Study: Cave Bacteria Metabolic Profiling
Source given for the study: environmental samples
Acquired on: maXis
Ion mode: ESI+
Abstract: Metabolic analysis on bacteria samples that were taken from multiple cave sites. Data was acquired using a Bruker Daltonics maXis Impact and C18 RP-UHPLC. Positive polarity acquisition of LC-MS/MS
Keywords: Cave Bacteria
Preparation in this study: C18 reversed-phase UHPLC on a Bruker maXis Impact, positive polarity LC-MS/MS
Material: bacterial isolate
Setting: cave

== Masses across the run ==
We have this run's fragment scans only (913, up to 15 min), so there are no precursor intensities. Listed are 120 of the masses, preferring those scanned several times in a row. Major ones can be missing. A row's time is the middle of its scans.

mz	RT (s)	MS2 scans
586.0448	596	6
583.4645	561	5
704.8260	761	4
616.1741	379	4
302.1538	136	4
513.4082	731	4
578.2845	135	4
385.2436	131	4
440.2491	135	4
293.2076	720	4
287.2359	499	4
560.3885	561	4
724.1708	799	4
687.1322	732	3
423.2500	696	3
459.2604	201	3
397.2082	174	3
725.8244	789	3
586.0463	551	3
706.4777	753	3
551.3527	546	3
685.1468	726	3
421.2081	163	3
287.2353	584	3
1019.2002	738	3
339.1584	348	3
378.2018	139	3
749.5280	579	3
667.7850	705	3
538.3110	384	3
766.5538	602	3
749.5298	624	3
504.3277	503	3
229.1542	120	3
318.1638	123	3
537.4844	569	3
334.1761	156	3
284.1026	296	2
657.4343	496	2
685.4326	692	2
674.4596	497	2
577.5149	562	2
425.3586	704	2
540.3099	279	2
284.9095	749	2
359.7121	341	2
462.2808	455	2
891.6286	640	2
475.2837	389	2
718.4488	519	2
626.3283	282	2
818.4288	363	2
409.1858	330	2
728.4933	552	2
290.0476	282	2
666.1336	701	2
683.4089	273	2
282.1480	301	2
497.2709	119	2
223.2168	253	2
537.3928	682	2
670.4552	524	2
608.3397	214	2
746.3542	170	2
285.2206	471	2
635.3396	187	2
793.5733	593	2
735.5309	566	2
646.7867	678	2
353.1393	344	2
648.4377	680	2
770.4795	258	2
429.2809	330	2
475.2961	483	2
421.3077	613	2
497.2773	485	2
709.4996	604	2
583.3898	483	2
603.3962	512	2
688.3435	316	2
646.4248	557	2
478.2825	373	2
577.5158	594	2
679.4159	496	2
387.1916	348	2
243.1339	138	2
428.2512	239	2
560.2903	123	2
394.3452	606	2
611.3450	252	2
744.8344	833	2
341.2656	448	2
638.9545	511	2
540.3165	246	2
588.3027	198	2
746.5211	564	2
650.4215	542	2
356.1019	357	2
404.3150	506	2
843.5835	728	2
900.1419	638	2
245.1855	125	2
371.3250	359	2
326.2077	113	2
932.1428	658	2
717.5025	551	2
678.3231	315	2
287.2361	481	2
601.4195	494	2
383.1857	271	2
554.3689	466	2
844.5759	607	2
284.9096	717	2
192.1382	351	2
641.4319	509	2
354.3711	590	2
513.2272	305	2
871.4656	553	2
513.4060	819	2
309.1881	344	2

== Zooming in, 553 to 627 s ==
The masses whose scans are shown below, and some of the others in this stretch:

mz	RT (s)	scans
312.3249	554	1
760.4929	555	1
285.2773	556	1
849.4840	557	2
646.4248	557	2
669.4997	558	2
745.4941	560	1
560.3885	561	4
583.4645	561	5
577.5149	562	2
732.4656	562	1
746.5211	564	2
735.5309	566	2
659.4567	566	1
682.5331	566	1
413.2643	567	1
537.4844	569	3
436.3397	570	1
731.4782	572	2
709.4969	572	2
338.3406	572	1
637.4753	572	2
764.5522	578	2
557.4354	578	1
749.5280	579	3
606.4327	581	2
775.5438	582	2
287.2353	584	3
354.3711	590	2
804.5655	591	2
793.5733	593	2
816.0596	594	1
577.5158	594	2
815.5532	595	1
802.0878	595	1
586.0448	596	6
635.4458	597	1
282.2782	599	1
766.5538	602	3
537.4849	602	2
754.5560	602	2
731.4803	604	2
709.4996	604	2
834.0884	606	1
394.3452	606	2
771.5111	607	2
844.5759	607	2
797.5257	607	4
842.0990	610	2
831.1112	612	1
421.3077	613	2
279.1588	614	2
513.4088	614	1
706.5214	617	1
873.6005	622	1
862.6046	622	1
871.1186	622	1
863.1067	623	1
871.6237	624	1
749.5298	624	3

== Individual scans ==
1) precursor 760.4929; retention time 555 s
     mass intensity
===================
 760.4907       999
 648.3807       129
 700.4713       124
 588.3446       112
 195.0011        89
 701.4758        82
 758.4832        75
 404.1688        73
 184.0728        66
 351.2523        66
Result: Level 4: C43H71NO8P+.
Peaks:
760.4907 = precursor
700.4713 = C41H67NO6P+ (C2H4O2 lost)
588.3446 = C33H51NO6P+
351.2523 = C21H35O4+
184.0728 = C5H15NO4P+

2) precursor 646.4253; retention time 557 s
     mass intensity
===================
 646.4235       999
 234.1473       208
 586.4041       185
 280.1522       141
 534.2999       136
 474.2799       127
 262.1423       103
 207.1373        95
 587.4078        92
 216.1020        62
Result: Ion formula probably C35H61NNaO8+. This scan alone may not settle the call.
Peaks:
646.4235 = precursor
586.4041 = C33H57NNaO6+ (C2H4O2 lost)
534.2999 = C27H45NNaO8+
474.2799 = C25H41NNaO6+

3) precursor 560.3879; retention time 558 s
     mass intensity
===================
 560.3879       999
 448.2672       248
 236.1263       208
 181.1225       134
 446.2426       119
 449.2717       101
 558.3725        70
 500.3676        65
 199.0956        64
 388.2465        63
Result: Likely formula C31H55NO6 ([M+Na]+, ion C31H55NNaO6+). This scan alone may not settle the call.
Peaks:
560.3879 = precursor
500.3676 = C29H51NNaO4+ (C2H4O2 lost)
448.2672 = C23H39NNaO6+
388.2465 = C21H35NNaO4+
181.1225 = C11H17O2+

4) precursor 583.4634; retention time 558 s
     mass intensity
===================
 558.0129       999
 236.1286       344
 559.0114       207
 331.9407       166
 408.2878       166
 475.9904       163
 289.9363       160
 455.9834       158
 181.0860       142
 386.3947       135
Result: No formula scored well. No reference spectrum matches.

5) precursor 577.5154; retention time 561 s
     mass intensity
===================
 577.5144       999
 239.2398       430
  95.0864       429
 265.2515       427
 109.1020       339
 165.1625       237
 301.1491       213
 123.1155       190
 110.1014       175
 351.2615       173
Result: Ion formula probably C37H69O4+.

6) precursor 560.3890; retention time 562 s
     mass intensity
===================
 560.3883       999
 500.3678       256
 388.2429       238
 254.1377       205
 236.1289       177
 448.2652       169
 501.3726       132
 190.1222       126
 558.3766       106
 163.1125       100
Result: Likely formula C31H55NO6 ([M+Na]+, ion C31H55NNaO6+).
Peaks:
560.3883 = precursor
500.3678 = C29H51NNaO4+ (C2H4O2 lost)
448.2652 = C23H39NNaO6+
388.2429 = C21H35NNaO4+
236.1289 = C13H18NO3+
163.1125 = C11H15O+

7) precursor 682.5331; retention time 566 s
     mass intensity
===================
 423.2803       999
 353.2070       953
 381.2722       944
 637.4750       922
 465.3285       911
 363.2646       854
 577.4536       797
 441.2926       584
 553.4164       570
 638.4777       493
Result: Mass differences fit C2H7N to 637.4750. No formula scored well. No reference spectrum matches.

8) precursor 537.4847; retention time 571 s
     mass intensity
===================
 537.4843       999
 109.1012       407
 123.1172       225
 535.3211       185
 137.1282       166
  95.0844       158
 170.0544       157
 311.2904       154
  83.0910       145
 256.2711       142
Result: No formula scored well. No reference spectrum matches.

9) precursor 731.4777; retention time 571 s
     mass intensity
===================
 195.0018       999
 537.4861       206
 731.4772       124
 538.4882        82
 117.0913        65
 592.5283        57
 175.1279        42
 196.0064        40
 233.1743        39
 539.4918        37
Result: Likely formula C37H73O10P ([M+Na]+, ion C37H73NaO10P+). Likely class: Glycerophospholipids.
Peaks:
731.4772 = precursor
117.0913 = C6H13O2+

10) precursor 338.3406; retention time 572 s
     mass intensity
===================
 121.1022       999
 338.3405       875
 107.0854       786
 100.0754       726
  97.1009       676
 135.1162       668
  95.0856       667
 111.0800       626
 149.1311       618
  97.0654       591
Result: Tentative: FA 22:1 amide (C22H43NO, [M+H]+).
Peaks:
338.3405 = precursor
149.1311 = C11H17+
135.1162 = C10H15+
121.1022 = C9H13+
111.0800 = C7H11O+
107.0854 = C8H11+
100.0754 = C5H10NO+
97.1009 = C7H13+
97.0654 = C6H9O+
95.0856 = C7H11+

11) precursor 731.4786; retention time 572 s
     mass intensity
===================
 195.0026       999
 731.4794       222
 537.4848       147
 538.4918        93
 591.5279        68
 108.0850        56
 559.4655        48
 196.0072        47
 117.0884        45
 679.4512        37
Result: Ion formula probably C37H73NaO10P+.
Peaks:
731.4794 = precursor
195.0026 = C3H9NaO6P+

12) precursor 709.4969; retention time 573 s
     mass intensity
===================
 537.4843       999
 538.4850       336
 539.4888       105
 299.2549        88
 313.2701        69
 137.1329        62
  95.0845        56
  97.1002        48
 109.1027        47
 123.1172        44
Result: Likely formula C37H73O10P ([M+H]+, ion C37H74O10P+).
Peaks:
299.2549 = C18H35O3+
137.1329 = C10H17+
123.1172 = C9H15+
109.1027 = C8H13+
97.1002 = C7H13+
95.0845 = C7H11+

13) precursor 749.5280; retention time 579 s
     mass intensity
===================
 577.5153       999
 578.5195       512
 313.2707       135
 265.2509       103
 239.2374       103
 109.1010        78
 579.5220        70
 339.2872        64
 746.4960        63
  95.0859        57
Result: Ion formula probably C40H78O10P+.
Peaks:
339.2872 = C21H39O3+
313.2707 = C19H37O3+
265.2509 = C18H33O+
239.2374 = C16H31O+
109.1010 = C8H13+
95.0859 = C7H11+

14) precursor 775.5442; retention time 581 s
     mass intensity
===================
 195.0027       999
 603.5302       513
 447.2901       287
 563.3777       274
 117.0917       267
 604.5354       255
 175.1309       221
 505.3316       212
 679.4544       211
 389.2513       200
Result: Ion formula probably C42H80O10P+.
Peaks:
679.4544 = C35H68O10P+ (C7H12 lost)
447.2901 = C23H44O6P+
117.0917 = C6H13O2+

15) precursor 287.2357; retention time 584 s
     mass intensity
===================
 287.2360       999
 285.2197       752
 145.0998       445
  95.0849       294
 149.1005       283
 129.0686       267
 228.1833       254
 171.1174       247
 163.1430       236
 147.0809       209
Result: Ion formula probably C20H31O+.

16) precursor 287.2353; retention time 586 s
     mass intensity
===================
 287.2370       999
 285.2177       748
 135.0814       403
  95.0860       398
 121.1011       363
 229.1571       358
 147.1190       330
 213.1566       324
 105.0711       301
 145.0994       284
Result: The ion is C20H31O+.

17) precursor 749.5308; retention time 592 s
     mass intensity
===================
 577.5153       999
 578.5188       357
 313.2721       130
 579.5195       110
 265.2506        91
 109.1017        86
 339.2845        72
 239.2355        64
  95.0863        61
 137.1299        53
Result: Ion formula probably C40H78O10P+.
Peaks:
313.2721 = C19H37O3+
265.2506 = C18H33O+
239.2355 = C16H31O+
109.1017 = C8H13+
95.0863 = C7H11+

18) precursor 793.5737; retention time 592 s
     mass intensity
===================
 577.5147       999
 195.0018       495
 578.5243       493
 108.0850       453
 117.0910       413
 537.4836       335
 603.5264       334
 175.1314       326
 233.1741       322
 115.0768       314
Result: No formula scored well. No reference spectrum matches.

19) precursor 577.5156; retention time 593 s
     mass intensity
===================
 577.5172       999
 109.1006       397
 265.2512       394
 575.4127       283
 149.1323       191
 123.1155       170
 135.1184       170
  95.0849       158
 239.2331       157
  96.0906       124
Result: Ion formula probably C37H69O4+.

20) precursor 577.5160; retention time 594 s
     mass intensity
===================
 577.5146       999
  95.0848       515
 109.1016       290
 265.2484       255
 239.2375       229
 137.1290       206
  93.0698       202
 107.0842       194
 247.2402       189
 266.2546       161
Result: Ion formula probably C37H69O4+.

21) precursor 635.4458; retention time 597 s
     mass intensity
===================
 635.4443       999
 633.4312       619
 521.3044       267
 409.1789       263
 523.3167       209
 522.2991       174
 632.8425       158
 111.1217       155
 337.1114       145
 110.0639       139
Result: Ion formula probably C35H64NaO8+. Another ion of the same compound would help confirm this.

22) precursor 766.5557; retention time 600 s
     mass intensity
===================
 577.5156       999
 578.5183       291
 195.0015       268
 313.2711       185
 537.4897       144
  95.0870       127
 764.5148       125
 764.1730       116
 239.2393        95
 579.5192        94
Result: Ion formula probably C40H81NO10P+. Likely class: Glycerophospholipids.
Peaks:
537.4897 = C34H65O4+
313.2711 = C19H37O3+
239.2393 = C16H31O+
95.0870 = C7H11+

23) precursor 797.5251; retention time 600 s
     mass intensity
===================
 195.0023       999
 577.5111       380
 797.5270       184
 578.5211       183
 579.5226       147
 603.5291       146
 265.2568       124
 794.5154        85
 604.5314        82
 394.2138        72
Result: Ion formula probably C42H79NaO10P+.
Peaks:
797.5270 = precursor
195.0023 = C3H9NaO6P+

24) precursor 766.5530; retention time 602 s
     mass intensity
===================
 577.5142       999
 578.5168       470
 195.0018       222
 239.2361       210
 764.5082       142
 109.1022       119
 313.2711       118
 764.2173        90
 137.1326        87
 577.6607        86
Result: Ion formula probably C40H81NO10P+.
Peaks:
313.2711 = C19H37O3+
239.2361 = C16H31O+
137.1326 = C10H17+
109.1022 = C8H13+

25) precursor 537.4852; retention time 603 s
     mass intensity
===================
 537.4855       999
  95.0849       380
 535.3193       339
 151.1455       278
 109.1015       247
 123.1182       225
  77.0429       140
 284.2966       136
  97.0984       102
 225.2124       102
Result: Fragments with one fitting formula: 123.1182 C9H15+. No formula scored well. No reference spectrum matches.

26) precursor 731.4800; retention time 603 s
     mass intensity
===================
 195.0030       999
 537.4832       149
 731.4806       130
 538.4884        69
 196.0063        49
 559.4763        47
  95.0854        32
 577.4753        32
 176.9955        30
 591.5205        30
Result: Likely formula C37H73O10P ([M+Na]+, ion C37H73NaO10P+). Likely class: Glycerophospholipids.
Peaks:
731.4806 = precursor
195.0030 = C3H9NaO6P+

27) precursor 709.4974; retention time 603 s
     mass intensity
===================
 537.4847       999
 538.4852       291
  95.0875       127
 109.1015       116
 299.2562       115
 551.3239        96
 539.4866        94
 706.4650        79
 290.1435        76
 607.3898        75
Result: Likely formula C37H73O10P ([M+H]+, ion C37H74O10P+).
Peaks:
299.2562 = C18H35O3+
109.1015 = C8H13+
95.0875 = C7H11+

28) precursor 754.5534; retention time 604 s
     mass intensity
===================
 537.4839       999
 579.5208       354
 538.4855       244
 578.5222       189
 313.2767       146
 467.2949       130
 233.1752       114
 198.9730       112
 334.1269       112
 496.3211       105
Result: Mass differences fit C6H8O6 to 578.5222. No formula scored well. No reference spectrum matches.

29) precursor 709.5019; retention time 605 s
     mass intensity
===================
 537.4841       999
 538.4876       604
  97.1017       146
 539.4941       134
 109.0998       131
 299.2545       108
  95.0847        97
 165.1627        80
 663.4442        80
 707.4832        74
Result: Likely formula C37H73O10P ([M+H]+, ion C37H74O10P+). Likely class: Glycerophospholipids.
Peaks:
165.1627 = C12H21+
109.0998 = C8H13+
97.1017 = C7H13+
95.0847 = C7H11+

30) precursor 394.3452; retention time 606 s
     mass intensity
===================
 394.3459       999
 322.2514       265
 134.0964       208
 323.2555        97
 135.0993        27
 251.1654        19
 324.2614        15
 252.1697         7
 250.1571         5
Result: [M+H]+ of C28H43N; best candidate, uncertain: DODPA, CC(C)(C)CC(C)(C)c1ccc(Nc2ccc(C(C)(C)CC(C)(C)C)cc2)cc1. Likely class: Benzene and substituted derivatives.
Ranked candidates for C28H43N [M+H]+:
DODPA, CC(C)(C)CC(C)(C)c1ccc(Nc2ccc(C(C)(C)CC(C)(C)C)cc2)cc1, p=0.70
CCCCCC(C)(C)c1ccc(Nc2ccc(C(C)(C)CCCCC)cc2)cc1, p=0.12
CCC(C)(C)C(C)(C)c1ccc(Nc2ccc(C(C)(C)C(C)(C)CC)cc2)cc1, p=0.04
not listed, p=0.14
Peaks:
394.3459 = precursor
322.2514 = C23H32N+ (C5H12 lost)
134.0964 = C9H12N+

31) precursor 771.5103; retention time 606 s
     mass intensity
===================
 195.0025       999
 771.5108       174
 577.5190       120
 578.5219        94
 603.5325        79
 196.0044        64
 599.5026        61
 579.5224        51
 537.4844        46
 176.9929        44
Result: Likely formula C40H77O10P ([M+Na]+, ion C40H77NaO10P+).
Peaks:
771.5108 = precursor
195.0025 = C3H9NaO6P+

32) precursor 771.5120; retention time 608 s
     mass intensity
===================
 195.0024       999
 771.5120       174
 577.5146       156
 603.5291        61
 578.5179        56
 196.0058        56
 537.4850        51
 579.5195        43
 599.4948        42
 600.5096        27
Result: Likely formula C40H77O10P ([M+Na]+, ion C40H77NaO10P+). Likely class: Glycerophospholipids.
Peaks:
771.5120 = precursor
195.0024 = C3H9NaO6P+

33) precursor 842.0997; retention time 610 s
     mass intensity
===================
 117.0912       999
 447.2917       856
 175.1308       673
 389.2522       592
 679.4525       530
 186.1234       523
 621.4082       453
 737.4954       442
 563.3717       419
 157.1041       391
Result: No formula scored well. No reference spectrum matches.

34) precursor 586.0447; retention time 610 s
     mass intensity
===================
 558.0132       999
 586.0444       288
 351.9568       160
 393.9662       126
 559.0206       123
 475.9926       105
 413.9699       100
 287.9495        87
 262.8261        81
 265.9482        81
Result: Mass differences fit C2H4 to 558.0132. Ranked ion formulas (unconfirmed): C15H23N3NaO16P2+, score 0.11. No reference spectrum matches.

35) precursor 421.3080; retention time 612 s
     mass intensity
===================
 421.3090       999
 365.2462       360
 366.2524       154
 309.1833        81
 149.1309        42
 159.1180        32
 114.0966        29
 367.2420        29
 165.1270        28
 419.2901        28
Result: Mass differences fit C4H8 to 365.2462. Ranked ion formulas (unconfirmed): C24H41N2O4+, score 0.12. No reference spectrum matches.

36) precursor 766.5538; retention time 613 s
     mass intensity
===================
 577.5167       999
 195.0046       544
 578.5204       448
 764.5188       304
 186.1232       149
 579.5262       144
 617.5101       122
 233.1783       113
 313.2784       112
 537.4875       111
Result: Likely formula C40H77O10P ([M+NH4]+, ion C40H81NO10P+). Likely class: Glycerophospholipids.
Peaks:
537.4875 = C34H65O4+
195.0046 = C5H8O6P+

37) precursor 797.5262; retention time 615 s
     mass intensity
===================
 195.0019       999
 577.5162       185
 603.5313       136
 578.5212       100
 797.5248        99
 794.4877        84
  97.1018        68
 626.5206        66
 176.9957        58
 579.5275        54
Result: Ion formula probably C42H79NaO10P+.
Peaks:
797.5248 = precursor
97.1018 = C7H13+

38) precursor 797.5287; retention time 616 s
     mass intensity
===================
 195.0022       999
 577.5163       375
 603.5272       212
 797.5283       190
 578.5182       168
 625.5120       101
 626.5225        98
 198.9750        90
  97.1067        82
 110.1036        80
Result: Ion formula probably C42H79NaO10P+.
Peaks:
797.5283 = precursor
198.9750 = C5H5NaO5P+
195.0022 = C3H9NaO6P+

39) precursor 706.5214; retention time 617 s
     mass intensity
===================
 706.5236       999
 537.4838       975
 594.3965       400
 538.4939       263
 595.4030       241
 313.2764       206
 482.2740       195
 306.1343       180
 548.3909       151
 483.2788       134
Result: Ranked ion formulas (unconfirmed): C41H72NO8+, score 0.19. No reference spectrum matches.

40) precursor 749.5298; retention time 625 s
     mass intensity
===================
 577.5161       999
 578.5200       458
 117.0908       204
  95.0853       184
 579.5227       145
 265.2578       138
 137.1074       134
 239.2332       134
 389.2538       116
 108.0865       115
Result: Ion formula probably C40H78O10P+.
Peaks:
389.2538 = C20H37O7+
117.0908 = C6H13O2+
95.0853 = C7H11+

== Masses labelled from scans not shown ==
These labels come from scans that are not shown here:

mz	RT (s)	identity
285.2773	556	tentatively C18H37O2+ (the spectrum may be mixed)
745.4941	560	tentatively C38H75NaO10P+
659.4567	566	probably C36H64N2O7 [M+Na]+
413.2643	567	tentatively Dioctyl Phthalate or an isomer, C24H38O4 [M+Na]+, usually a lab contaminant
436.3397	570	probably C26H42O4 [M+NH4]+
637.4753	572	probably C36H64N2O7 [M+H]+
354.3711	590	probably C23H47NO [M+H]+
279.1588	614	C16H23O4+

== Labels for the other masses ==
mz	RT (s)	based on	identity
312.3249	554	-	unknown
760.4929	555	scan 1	C43H71NO8P+
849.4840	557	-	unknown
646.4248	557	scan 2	tentatively C35H61NNaO8+
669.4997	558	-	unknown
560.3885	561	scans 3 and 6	probably C31H55NO6 [M+Na]+
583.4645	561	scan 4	unknown
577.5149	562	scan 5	tentatively C37H69O4+
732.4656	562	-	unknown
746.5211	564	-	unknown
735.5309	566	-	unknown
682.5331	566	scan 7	unknown
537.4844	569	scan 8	unknown
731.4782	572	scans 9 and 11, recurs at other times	probably C37H73O10P [M+Na]+ (perhaps background, or a peak's tail)
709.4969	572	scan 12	probably C37H73O10P [M+H]+
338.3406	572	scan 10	tentatively FA 22:1 amide or an isomer, C22H43NO [M+H]+, usually a lab contaminant
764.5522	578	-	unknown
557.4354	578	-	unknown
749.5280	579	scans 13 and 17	tentatively C40H78O10P+
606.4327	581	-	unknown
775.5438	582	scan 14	tentatively C42H80O10P+
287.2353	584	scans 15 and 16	tentatively C20H31O+
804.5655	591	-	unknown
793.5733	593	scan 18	unknown
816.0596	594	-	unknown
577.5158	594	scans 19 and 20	tentatively C37H69O4+
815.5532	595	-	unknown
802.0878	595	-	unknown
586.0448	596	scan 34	unknown
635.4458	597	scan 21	tentatively C35H64NaO8+
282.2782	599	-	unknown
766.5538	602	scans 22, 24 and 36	probably C40H77O10P [M+NH4]+
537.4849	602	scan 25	unknown
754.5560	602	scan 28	unknown
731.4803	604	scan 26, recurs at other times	probably C37H73O10P [M+Na]+ (perhaps background, or a peak's tail)
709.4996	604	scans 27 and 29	probably C37H73O10P [M+H]+
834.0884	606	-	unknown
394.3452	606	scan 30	tentatively DODPA, C28H43N [M+H]+, usually a lab contaminant
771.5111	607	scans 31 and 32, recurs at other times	probably C40H77O10P [M+Na]+ (perhaps background, or a peak's tail)
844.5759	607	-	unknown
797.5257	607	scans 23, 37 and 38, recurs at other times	tentatively C42H79NaO10P+ (perhaps background, or a peak's tail)
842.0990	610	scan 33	unknown
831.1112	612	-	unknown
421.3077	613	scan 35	unknown
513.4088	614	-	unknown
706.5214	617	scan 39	unknown
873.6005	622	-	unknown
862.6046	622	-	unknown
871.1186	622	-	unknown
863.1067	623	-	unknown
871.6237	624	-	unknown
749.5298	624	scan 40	tentatively C40H78O10P+